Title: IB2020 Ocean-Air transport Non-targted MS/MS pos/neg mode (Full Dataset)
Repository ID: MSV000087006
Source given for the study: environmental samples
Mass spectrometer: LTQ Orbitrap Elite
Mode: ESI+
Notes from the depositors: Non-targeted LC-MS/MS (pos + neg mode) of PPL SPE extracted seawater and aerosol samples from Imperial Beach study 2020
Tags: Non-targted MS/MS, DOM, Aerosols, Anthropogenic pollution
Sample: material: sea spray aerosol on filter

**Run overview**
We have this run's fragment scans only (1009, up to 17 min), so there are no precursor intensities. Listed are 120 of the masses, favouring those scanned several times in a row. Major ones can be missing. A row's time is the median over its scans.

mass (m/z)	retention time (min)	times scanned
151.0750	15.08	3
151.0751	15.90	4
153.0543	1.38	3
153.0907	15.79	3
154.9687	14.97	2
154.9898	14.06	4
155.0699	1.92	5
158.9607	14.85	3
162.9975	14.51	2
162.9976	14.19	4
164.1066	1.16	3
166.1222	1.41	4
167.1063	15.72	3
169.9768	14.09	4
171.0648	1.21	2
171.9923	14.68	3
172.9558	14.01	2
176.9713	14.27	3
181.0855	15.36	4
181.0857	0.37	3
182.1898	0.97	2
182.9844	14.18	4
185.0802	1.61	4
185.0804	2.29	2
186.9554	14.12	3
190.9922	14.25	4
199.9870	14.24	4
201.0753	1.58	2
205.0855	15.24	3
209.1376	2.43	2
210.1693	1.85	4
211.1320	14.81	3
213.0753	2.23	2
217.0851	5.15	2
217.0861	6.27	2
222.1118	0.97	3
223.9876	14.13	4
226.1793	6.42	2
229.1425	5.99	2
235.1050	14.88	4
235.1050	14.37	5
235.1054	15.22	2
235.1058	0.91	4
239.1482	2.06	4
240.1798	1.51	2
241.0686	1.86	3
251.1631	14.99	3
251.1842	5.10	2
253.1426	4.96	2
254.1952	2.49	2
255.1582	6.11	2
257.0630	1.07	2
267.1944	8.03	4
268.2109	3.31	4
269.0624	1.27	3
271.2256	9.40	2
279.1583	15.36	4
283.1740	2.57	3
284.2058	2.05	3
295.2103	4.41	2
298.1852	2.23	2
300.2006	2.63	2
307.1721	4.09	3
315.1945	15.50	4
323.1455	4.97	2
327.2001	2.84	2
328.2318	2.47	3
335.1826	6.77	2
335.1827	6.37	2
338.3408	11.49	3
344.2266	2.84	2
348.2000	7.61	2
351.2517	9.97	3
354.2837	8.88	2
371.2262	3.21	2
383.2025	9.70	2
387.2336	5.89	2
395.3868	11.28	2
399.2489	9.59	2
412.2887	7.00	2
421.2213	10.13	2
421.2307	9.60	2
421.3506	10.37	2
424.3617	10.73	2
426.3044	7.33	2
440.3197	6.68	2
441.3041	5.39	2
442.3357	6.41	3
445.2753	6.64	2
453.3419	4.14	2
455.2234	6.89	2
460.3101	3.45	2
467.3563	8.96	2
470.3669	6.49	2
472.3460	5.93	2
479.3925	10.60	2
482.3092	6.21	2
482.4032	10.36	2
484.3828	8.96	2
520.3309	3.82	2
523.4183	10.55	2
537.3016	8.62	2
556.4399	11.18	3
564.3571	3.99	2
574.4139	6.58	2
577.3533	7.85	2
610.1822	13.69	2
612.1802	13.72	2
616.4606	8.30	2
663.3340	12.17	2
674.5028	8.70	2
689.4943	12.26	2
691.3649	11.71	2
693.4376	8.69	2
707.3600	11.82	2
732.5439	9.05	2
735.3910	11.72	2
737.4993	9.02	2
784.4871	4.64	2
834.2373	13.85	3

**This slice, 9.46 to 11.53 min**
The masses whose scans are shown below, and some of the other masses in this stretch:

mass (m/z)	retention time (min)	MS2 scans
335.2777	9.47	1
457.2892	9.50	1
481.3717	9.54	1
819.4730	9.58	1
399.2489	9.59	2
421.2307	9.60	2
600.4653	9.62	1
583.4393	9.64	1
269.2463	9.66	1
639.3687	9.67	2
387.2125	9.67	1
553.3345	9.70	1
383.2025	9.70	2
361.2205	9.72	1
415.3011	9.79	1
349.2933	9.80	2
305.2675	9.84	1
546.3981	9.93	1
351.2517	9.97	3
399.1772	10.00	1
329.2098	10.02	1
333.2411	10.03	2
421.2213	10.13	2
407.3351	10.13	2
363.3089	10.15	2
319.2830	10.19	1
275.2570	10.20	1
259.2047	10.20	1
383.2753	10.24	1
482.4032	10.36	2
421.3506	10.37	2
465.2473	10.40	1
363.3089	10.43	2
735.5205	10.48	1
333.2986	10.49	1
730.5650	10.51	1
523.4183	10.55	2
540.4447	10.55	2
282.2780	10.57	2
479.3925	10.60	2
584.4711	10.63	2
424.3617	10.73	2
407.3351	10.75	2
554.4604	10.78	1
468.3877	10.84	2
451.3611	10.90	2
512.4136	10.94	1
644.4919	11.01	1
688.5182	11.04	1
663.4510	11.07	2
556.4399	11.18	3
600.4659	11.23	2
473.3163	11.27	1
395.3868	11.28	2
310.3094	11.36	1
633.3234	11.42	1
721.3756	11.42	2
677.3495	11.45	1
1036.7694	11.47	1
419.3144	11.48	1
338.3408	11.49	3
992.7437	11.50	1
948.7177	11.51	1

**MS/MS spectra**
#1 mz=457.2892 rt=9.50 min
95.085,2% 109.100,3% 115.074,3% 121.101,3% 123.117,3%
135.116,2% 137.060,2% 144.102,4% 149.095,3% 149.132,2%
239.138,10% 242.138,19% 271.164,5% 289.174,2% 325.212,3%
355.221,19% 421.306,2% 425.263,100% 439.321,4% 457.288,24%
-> Ion C21H46O8P+, likely [M+H]+ of C21H45O8P; structure open. A better scan would help confirm this. (p = 0.78).
Possible structures for C21H45O8P [M+H]+ (probability): CCCCCCCCCCCCCOCCOCCOCCOCCOP(=O)(O)O 0.23; something else 0.77
Peak formulas, by exact mass: 457.288 C21H46O8P+ (precursor); 425.263 C20H42O7P+ (CH4O lost)

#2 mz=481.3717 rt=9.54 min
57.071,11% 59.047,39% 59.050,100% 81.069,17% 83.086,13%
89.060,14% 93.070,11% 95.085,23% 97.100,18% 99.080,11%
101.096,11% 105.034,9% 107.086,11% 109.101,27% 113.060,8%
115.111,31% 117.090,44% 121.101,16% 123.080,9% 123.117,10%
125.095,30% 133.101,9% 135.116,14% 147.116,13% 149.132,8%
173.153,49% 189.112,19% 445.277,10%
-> Ion C25H53O8+, likely [M+H]+ of C25H52O8; structure open. (p = 0.79). Likely class: Organooxygen compounds.
Peak formulas, by exact mass: 189.112 C9H17O4+; 173.153 C10H21O2+; 149.132 C11H17+; 147.116 C11H15+; 135.116 C10H15+; 133.101 C10H13+; 125.095 C8H13O+; 123.117 C9H15+; 123.080 C8H11O+; 121.101 C9H13+; 117.090 C6H13O2+; 115.111 C7H15O+; 113.060 C6H9O2+; 109.101 C8H13+; 107.086 C8H11+; 105.034 C7H5O+; 101.096 C6H13O+; 99.080 C6H11O+; 97.100 C7H13+; 95.085 C7H11+; 93.070 C7H9+; 89.060 C4H9O2+; 83.086 C6H11+; 81.069 C6H9+

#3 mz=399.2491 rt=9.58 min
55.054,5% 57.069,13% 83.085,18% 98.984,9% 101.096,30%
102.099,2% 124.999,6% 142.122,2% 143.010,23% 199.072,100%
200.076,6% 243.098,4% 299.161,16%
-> Putatively Tri(butoxyethyl)phosphate (C18H39O7P, [M+H]+): CCCCOCCOP(=O)(OCCOCCCC)OCCOCCCC. Class: Organic phosphoric acids and derivatives.
Peak formulas, by exact mass: 299.161 C12H28O6P+; 243.098 C8H20O6P+; 199.072 C6H16O5P+; 143.010 C2H8O5P+; 124.999 C2H6O4P+; 101.096 C6H13O+; 98.984 H4O4P+; 83.085 C6H11+; 57.069 C4H9+

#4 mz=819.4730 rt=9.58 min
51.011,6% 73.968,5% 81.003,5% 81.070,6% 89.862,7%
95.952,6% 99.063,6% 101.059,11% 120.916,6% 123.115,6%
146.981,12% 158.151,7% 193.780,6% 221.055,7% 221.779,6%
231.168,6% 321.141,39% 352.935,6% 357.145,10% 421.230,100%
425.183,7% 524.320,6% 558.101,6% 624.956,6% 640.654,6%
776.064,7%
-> Elutes with scan 3, and together they fit one molecule, C18H39O7P, as [M+H]+ there and [2M+Na]+ here. So this ion is probably C36H78NaO14P2+.
Peak formulas, by exact mass: 421.230 C18H39NaO7P+; 321.141 C12H27NaO6P+; 221.055 C6H15NaO5P+; 101.059 C5H9O2+; 81.070 C6H9+

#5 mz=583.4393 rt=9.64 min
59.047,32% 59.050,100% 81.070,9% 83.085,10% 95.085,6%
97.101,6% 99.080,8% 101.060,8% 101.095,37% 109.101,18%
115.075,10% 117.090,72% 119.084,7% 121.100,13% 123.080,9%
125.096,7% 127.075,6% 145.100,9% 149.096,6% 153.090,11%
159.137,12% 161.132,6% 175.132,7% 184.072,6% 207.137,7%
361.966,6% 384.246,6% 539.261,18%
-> Ion C30H63O10+, likely [M+H]+ of C30H62O10; structure open. (p = 0.79). Likely class: Organooxygen compounds.
Possible structures for C30H62O10 [M+H]+ (probability): CC(O)COC(C)COC(C)COC(C)COC(C)COC(C)COC(C)COC(C)COC(C)COC(C)C (in silico) 0.10; something else 0.90
Peak formulas, by exact mass: 207.137 C13H19O2+; 175.132 C9H19O3+; 161.132 C12H17+; 159.137 C9H19O2+; 153.090 C9H13O2+; 149.096 C10H13O+; 145.100 C11H13+; 127.075 C7H11O2+; 125.096 C8H13O+; 123.080 C8H11O+; 121.100 C9H13+; 119.084 C9H11+; 117.090 C6H13O2+; 115.075 C6H11O2+; 109.101 C8H13+; 101.095 C6H13O+; 101.060 C5H9O2+; 99.080 C6H11O+; 97.101 C7H13+; 95.085 C7H11+; 83.085 C6H11+; 81.070 C6H9+; 59.050 C3H7O+

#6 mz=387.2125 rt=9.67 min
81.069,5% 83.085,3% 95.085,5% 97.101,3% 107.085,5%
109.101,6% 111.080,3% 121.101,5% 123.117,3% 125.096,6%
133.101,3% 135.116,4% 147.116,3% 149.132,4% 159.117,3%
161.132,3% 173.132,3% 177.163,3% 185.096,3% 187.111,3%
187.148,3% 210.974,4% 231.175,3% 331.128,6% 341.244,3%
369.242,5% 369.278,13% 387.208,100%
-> By mass alone: 173.132 C13H17+, 161.132 C12H17+, 149.132 C11H17+, 147.116 C11H15+, 135.116 C10H15+, 125.096 C8H13O+, 123.117 C9H15+, 121.101 C9H13+, 111.080 C7H11O+, 109.101 C8H13+, 107.085 C8H11+, 97.101 C7H13+, 95.085 C7H11+, 83.085 C6H11+, 81.069 C6H9+.

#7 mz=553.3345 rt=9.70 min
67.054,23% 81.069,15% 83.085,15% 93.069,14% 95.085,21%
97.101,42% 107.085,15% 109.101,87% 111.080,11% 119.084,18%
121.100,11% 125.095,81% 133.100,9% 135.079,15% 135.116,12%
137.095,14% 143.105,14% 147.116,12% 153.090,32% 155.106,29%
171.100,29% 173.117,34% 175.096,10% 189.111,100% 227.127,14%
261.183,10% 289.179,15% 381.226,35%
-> Ion formula probably C30H49O9+.
Peak formulas, by exact mass: 381.226 C21H33O6+; 289.179 C18H25O3+; 261.183 C17H25O2+; 227.127 C12H19O4+; 189.111 C9H17O4+; 175.096 C8H15O4+; 173.117 C9H17O3+; 171.100 C9H15O3+; 155.106 C9H15O2+; 153.090 C9H13O2+; 147.116 C11H15+; 143.105 C8H15O2+; 137.095 C9H13O+; 135.116 C10H15+; 135.079 C9H11O+; 133.100 C10H13+; 125.095 C8H13O+; 121.100 C9H13+; 119.084 C9H11+; 111.080 C7H11O+; 109.101 C8H13+; 107.085 C8H11+; 97.101 C7H13+; 95.085 C7H11+; 93.069 C7H9+; 83.085 C6H11+; 81.069 C6H9+; 67.054 C5H7+

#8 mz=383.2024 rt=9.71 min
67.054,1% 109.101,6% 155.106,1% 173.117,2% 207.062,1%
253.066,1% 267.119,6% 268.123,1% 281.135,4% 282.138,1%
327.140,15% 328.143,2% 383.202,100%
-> Likely Tributyl citrate, CCCCOC(=O)CC(O)(CC(=O)OCCCC)C(=O)OCCCC (C18H32O7, [M+Na]+). (p = 0.85).
Possible structures for C18H32O7 [M+Na]+ (probability): Tributyl citrate, CCCCOC(=O)CC(O)(CC(=O)OCCCC)C(=O)OCCCC 0.85; tris(2-methylpropyl) 2-hydroxypropane-1,2,3-tricarboxylate, CC(C)COC(=O)CC(O)(CC(=O)OCC(C)C)C(=O)OCC(C)C 0.06; something else 0.09
Peak formulas, by exact mass: 383.202 C18H32NaO7+ (precursor); 327.140 C14H24NaO7+ (C4H8 lost); 281.135 C13H22NaO5+; 267.119 C12H20NaO5+; 253.066 C10H14NaO6+; 173.117 C9H17O3+; 155.106 C9H15O2+; 109.101 C8H13+; 67.054 C5H7+

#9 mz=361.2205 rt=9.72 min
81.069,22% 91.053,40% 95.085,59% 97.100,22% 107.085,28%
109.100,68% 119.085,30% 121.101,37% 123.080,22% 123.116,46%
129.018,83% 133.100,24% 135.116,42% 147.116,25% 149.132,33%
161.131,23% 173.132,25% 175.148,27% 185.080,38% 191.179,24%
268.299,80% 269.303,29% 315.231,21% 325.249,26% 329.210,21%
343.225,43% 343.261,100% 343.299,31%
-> Comes out with scan 8, and the two masses fit one molecule, C18H32O7, as [M+Na]+ there and [M+H]+ here. So this ion is probably C18H33O7+.
Peak formulas, by exact mass: 191.179 C14H23+; 185.080 C9H13O4+; 175.148 C13H19+; 173.132 C13H17+; 161.131 C12H17+; 149.132 C11H17+; 147.116 C11H15+; 135.116 C10H15+; 133.100 C10H13+; 129.018 C5H5O4+; 123.116 C9H15+; 123.080 C8H11O+; 121.101 C9H13+; 119.085 C9H11+; 109.100 C8H13+; 107.085 C8H11+; 97.100 C7H13+; 95.085 C7H11+; 91.053 C7H7+; 81.069 C6H9+

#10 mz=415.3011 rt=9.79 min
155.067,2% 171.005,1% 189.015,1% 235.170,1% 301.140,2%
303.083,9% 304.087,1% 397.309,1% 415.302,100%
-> Composition C21H44NaO6+; not identified further. Another ion of the same compound would help confirm this.

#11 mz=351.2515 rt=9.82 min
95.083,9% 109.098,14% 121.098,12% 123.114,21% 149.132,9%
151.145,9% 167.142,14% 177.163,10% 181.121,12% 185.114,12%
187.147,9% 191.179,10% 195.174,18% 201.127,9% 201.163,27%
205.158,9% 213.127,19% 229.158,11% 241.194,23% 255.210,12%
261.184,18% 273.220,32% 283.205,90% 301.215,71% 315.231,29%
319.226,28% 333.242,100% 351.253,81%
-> Ion C21H35O4+, likely [M+H]+ of C21H34O4; structure open. (p = 0.94). Likely class: Prenol lipids.
Peak formulas, by exact mass: 351.253 C21H35O4+ (precursor); 319.226 C20H31O3+ (CH4O lost); 315.231 C21H31O2+ (2 H2O lost); 301.215 C20H29O2+; 283.205 C20H27O+; 273.220 C19H29O+ (C2H6O3 lost); 261.184 C17H25O2+ (C4H10O2 lost); 255.210 C19H27+; 241.194 C18H25+; 205.158 C14H21O+; 201.163 C15H21+; 195.174 C13H23O+; 191.179 C14H23+; 187.147 C14H19+; 181.121 C11H17O2+; 177.163 C13H21+; 167.142 C11H19O+; 149.132 C11H17+

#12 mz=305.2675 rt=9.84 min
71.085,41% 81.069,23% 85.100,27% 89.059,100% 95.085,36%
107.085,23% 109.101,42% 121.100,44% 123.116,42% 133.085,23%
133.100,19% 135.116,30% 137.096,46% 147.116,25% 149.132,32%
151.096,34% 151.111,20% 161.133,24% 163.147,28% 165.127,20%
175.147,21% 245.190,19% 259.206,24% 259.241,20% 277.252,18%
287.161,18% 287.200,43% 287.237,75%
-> Ion C17H37O4+, likely [M+H]+ of C17H36O4; structure open. A better scan would help confirm this. (p = 0.86).
Possible structures for C17H36O4 [M+H]+ (probability): 2-[2-(2-undecoxyethoxy)ethoxy]ethanol, CCCCCCCCCCCOCCOCCOCCO 0.16; something else 0.84
Peak formulas, by exact mass: 165.127 C11H17O+; 163.147 C12H19+; 161.133 C12H17+; 151.111 C10H15O+; 151.096 C6H15O4+; 149.132 C11H17+; 147.116 C11H15+; 137.096 C9H13O+; 135.116 C10H15+; 133.100 C10H13+; 123.116 C9H15+; 121.100 C9H13+; 109.101 C8H13+; 107.085 C8H11+; 95.085 C7H11+; 85.100 C6H13+; 81.069 C6H9+; 71.085 C5H11+

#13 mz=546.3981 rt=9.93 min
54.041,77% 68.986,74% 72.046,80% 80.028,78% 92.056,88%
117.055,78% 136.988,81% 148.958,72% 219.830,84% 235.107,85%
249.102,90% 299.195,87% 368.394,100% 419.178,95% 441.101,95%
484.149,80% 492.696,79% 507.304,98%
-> Ion formula probably C29H56NO8+. A better scan would help confirm this.

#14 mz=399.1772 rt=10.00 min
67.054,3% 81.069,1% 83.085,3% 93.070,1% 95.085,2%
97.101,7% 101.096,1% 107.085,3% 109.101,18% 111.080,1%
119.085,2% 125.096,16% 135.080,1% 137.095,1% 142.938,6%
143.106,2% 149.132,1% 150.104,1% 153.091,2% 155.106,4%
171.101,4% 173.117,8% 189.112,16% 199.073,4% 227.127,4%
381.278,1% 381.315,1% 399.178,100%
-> By mass alone: 173.117 C9H17O3+, 171.101 C9H15O3+, 155.106 C9H15O2+, 153.091 C9H13O2+, 149.132 C11H17+, 143.106 C8H15O2+, 137.095 C9H13O+, 135.080 C9H11O+, 125.096 C8H13O+, 119.085 C9H11+, 111.080 C7H11O+, 109.101 C8H13+, 107.085 C8H11+, 101.096 C6H13O+, 97.101 C7H13+, 95.085 C7H11+, 93.070 C7H9+, 83.085 C6H11+, 81.069 C6H9+, 67.054 C5H7+.

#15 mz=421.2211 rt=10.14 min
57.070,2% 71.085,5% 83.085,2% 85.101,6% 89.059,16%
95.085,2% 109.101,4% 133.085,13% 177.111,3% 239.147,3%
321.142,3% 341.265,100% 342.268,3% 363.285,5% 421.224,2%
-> Ion formula probably C18H38NaO7S+. (p = 0.68). Likely class: Organic sulfuric acids and derivatives.
Possible structures for C18H38O7S [M+Na]+ (probability): 2-[2-(2-dodecoxyethoxy)ethoxy]ethyl hydrogen sulfate, CCCCCCCCCCCCOCCOCCOCCOS(=O)(=O)O 0.28; something else 0.72
Peak formulas, by exact mass: 421.224 C18H38NaO7S+ (precursor); 341.265 C18H38NaO4+ (SO3 lost); 133.085 C6H13O3+; 89.059 C4H9O2+; 85.101 C6H13+; 71.085 C5H11+

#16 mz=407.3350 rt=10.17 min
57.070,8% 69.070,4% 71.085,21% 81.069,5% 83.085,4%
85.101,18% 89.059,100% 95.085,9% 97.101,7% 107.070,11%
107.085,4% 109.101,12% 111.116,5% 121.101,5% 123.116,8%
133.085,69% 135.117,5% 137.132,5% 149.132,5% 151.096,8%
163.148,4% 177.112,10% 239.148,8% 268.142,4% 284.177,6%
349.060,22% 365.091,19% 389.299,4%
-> Formula C22H46O6, ion [M+H]+. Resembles Laureth-5 (CCCCCCCCCCCCOCCOCCOCCOCCOCCO) but not peak for peak; possibly an isomer. Chain, branch and double-bond positions are not determined. Compound class: Organic oxygen compounds > Organooxygen compounds.
Peak formulas, by exact mass: 239.148 C10H23O6+; 151.096 C6H15O4+; 111.116 C8H15+; 97.101 C7H13+; 85.101 C6H13+; 83.085 C6H11+; 71.085 C5H11+; 69.070 C5H9+; 57.070 C4H9+

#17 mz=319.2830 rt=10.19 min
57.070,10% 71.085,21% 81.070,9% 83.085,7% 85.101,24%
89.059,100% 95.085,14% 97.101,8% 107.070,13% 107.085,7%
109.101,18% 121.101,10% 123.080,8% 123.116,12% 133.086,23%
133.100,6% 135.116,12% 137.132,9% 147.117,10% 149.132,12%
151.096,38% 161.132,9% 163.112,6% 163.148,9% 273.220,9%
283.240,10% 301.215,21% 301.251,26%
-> Likely Triethylene Glycol Monododecyl Ether, CCCCCCCCCCCCOCCOCCOCCO or a close isomer (C18H38O4, [M+H]+). (p = 0.76). Likely class: Organooxygen compounds.
Peak formulas, by exact mass: 163.148 C12H19+; 161.132 C12H17+; 151.096 C6H15O4+; 149.132 C11H17+; 147.117 C11H15+; 137.132 C10H17+; 135.116 C10H15+; 133.100 C10H13+; 123.116 C9H15+; 123.080 C8H11O+; 121.101 C9H13+; 109.101 C8H13+; 107.085 C8H11+; 107.070 C4H11O3+; 97.101 C7H13+; 95.085 C7H11+; 85.101 C6H13+; 83.085 C6H11+; 81.070 C6H9+; 71.085 C5H11+; 57.070 C4H9+

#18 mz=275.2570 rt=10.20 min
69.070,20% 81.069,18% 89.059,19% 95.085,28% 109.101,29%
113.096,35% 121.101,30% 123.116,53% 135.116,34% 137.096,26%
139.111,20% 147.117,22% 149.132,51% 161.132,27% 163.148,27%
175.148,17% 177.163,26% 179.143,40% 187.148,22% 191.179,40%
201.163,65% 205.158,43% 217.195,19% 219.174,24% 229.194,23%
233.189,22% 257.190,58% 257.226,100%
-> Composition C16H35O3+; not identified further. A better scan would help confirm this.

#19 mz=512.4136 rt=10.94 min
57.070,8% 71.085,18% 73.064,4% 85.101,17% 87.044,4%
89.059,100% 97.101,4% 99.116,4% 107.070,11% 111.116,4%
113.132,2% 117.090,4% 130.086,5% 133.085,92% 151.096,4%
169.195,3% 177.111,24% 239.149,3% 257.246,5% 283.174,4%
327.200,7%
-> [M+NH4]+ of C26H54O8; a weak lead is Dodecylheptaglycol, CCCCCCCCCCCCOCCOCCOCCOCCOCCOCCOCCO or something close to it. (p = 0.69). Likely class: Organooxygen compounds.
Peak formulas, by exact mass: 327.200 C14H31O8+; 257.246 C16H33O2+; 177.111 C8H17O4+; 133.085 C6H13O3+; 117.090 C6H13O2+; 111.116 C8H15+; 107.070 C4H11O3+; 97.101 C7H13+; 89.059 C4H9O2+; 87.044 C4H7O2+; 85.101 C6H13+; 73.064 C4H9O+; 71.085 C5H11+; 57.070 C4H9+

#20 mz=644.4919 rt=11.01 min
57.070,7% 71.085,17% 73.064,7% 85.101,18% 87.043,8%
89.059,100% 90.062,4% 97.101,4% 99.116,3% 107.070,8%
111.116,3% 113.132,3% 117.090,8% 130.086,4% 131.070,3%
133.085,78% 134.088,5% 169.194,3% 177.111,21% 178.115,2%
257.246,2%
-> [M+NH4]+ of C32H66O11; a weak lead is CCCCCCCCCCCCOCCOCCOCCOCCOCCOCCOCCOCCOCCOCCO or something close to it. (p = 0.52). Likely class: Organooxygen compounds.
Peak formulas, by exact mass: 177.111 C8H17O4+; 133.085 C6H13O3+; 117.090 C6H13O2+; 107.070 C4H11O3+; 89.059 C4H9O2+; 87.043 C4H7O2+; 85.101 C6H13+; 73.064 C4H9O+; 71.085 C5H11+; 57.070 C4H9+

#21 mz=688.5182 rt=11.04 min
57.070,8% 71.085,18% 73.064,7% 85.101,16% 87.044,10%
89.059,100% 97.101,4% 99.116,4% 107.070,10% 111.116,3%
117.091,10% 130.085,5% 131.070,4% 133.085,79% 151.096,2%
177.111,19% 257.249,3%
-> [M+NH4]+ of C34H70O12; a weak lead is CCCCCCCCCCCCOCCOCCOCCOCCOCCOCCOCCOCCOCCOCCOCCO or something close to it. (p = 0.56). Likely class: Organooxygen compounds.
Peak formulas, by exact mass: 177.111 C8H17O4+; 133.085 C6H13O3+; 131.070 C6H11O3+; 117.091 C6H13O2+; 107.070 C4H11O3+; 97.101 C7H13+; 89.059 C4H9O2+; 87.044 C4H7O2+; 85.101 C6H13+; 73.064 C4H9O+; 71.085 C5H11+; 57.070 C4H9+

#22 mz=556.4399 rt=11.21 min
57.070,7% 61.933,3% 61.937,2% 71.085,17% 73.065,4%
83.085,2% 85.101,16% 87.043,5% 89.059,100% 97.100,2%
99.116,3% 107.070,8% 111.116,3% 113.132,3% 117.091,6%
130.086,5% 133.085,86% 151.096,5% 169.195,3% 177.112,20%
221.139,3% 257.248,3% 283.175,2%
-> [M+NH4]+ of C28H58O9; a weak lead is Octaethylene glycol monododecyl ether, CCCCCCCCCCCCOCCOCCOCCOCCOCCOCCOCCOCCO or something close to it. (p = 0.56). Likely class: Organooxygen compounds.
Peak formulas, by exact mass: 177.112 C8H17O4+; 151.096 C6H15O4+; 133.085 C6H13O3+; 117.091 C6H13O2+; 107.070 C4H11O3+; 89.059 C4H9O2+; 87.043 C4H7O2+; 85.101 C6H13+; 73.065 C4H9O+; 71.085 C5H11+; 57.070 C4H9+

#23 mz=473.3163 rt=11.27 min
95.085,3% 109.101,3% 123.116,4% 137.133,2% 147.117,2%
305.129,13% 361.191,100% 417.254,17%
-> Ion C29H46O3P+, likely [M+H]+ of C29H45O3P; structure open. (p = 0.88). Likely class: Benzene and substituted derivatives.
Possible structures for C29H45O3P [M+H]+ (probability): CC(C)(C)c1ccc(OP(C)(=O)Oc2ccc(C(C)(C)C)cc2C(C)(C)C)c(C(C)(C)C)c1 0.25; bis(2,4-ditert-butylphenyl) methyl phosphite, COP(Oc1ccc(C(C)(C)C)cc1C(C)(C)C)Oc1ccc(C(C)(C)C)cc1C(C)(C)C 0.14; Cc1cc(C(C)(C)C)c(OP(O)Oc2ccc(C(C)(C)C)cc2C(C)(C)C)c(C(C)(C)C)c1 0.11; something else 0.50
Peak formulas, by exact mass: 417.254 C25H38O3P+ (C4H8 lost); 361.191 C21H30O3P+; 305.129 C17H22O3P+; 123.116 C9H15+

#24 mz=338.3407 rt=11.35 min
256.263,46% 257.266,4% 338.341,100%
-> Likely N-cyclohexylhexadecanamide, CCCCCCCCCCCCCCCC(=O)NC1CCCCC1 or a close isomer (C22H43NO, [M+H]+). (p = 0.75).
Peak formulas, by exact mass: 338.341 C22H44NO+ (precursor); 256.263 C16H34NO+ (C6H10 lost)

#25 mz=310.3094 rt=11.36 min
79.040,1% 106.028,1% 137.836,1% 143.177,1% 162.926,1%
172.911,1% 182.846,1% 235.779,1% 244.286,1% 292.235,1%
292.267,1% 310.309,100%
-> Composition C20H40NO+; not identified further. A better scan would help confirm this.

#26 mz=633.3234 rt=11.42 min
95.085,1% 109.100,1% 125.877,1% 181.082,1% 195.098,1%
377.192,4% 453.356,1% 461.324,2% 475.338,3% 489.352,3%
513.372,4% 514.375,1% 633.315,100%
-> By mass alone: 109.100 C8H13+, 95.085 C7H11+.

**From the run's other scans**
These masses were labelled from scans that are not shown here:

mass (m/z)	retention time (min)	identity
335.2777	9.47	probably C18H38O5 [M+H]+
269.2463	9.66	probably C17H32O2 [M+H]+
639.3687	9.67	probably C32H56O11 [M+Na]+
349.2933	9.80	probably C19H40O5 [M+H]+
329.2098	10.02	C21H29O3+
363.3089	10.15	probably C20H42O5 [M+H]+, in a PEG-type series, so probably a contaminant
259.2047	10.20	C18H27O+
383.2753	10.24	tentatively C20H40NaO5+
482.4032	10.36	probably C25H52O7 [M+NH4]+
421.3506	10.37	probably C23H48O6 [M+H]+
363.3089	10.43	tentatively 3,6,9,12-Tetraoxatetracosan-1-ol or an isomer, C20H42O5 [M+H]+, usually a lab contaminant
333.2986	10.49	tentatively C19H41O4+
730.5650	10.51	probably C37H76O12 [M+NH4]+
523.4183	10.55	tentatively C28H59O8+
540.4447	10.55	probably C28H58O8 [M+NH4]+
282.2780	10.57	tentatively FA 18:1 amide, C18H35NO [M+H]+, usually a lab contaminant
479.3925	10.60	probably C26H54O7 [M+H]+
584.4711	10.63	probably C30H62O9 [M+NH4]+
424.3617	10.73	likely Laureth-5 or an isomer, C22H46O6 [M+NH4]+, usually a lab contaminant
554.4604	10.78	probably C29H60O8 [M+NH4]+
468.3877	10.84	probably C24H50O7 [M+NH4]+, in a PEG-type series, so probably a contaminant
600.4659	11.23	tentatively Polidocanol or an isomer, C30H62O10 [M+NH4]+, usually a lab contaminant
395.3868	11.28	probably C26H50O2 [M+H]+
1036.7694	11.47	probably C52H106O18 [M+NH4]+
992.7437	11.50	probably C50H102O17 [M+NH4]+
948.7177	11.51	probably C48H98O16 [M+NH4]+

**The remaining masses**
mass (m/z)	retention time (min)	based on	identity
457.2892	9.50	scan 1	probably C21H45O8P [M+H]+
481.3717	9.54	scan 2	probably C25H52O8 [M+H]+
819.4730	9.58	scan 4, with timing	probably [2M+Na]+ of the molecule that gives 399.2489 (putatively Tri(butoxyethyl)phosphate), usually a lab contaminant
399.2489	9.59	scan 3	putatively Tri(butoxyethyl)phosphate, C18H39O7P [M+H]+, usually a lab contaminant
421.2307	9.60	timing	probably [M+Na]+ of the molecule that gives 399.2489 (putatively Tri(butoxyethyl)phosphate), usually a lab contaminant
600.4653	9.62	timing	probably [M+NH4]+ of the molecule that gives 583.4393 (C30H62O10)
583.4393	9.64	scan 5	probably C30H62O10 [M+H]+
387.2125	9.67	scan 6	unknown
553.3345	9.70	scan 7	tentatively C30H49O9+
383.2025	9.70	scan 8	likely Tributyl citrate, C18H32O7 [M+Na]+, usually a lab contaminant
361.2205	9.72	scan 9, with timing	probably [M+H]+ of the molecule that gives 383.2025 (likely Tributyl citrate), usually a lab contaminant
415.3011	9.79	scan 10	probably C21H44NaO6+
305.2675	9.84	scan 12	probably C17H36O4 [M+H]+
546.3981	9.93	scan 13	tentatively C29H56NO8+
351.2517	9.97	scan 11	probably C21H34O4 [M+H]+
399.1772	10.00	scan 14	unknown
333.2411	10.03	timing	probably [M+H-H2O]+ of the molecule that gives 351.2517 (C21H34O4)
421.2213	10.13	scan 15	tentatively C18H38NaO7S+
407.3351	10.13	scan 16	tentatively Laureth-5 or an isomer, C22H46O6 [M+H]+, usually a lab contaminant
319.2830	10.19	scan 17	likely Triethylene Glycol Monododecyl Ether or an isomer, C18H38O4 [M+H]+, usually a lab contaminant
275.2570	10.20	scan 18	probably C16H35O3+, in a PEG-type series, so probably a contaminant
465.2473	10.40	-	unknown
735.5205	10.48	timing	probably [M+Na]+ of the molecule that gives 730.5650 (C37H76O12)
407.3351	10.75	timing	probably [M+H]+ of the molecule that gives 424.3617 (likely Laureth-5 or an isomer), usually a lab contaminant
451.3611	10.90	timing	probably [M+H]+ of the molecule that gives 468.3877 (C24H50O7), in a PEG-type series, so probably a contaminant
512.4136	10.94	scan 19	tentatively Dodecylheptaglycol or an isomer, C26H54O8 [M+NH4]+, usually a lab contaminant
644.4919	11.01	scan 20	tentatively CCCCCCCCCCCCOCCOCCOCCOCCOCCOCCOCCOCCOCCOCCO or an isomer, C32H66O11 [M+NH4]+, usually a lab contaminant
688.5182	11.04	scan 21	tentatively CCCCCCCCCCCCOCCOCCOCCOCCOCCOCCOCCOCCOCCOCCOCCO or an isomer, C34H70O12 [M+NH4]+, usually a lab contaminant
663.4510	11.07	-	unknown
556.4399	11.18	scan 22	tentatively Octaethylene glycol monododecyl ether or an isomer, C28H58O9 [M+NH4]+, usually a lab contaminant
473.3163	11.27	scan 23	probably C29H45O3P [M+H]+
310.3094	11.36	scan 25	probably C20H40NO+
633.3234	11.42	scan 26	unknown
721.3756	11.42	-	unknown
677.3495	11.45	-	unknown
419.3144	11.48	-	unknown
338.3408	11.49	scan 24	likely N-cyclohexylhexadecanamide or an isomer, C22H43NO [M+H]+, usually a lab contaminant

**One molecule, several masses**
- At 9.59 min, 3 masses probably come from one molecule, putatively Tri(butoxyethyl)phosphate (C18H39O7P), usually a lab contaminant: 399.2489 [M+H]+, 421.2307 [M+Na]+ and 819.4730 [2M+Na]+.
- At 9.64 min, 2 masses probably come from one molecule, C30H62O10: 583.4393 [M+H]+ and 600.4653 [M+NH4]+.
- At 9.70 min, 2 masses probably come from one molecule, likely Tributyl citrate (C18H32O7), usually a lab contaminant: 383.2025 [M+Na]+ and 361.2205 [M+H]+.
- At 9.97 min, 2 masses probably come from one molecule, C21H34O4: 351.2517 [M+H]+ and 333.2411 [M+H-H2O]+.
- At 10.51 min, 2 masses probably come from one molecule, C37H76O12: 730.5650 [M+NH4]+ and 735.5205 [M+Na]+.
- At 10.73 min, 2 masses probably come from one molecule, likely Laureth-5 or an isomer (C22H46O6), usually a lab contaminant: 424.3617 [M+NH4]+ and 407.3351 [M+H]+.
- At 10.84 min, 2 masses probably come from one molecule, C24H50O7, in a PEG-type series, so probably a contaminant: 468.3877 [M+NH4]+ and 451.3611 [M+H]+.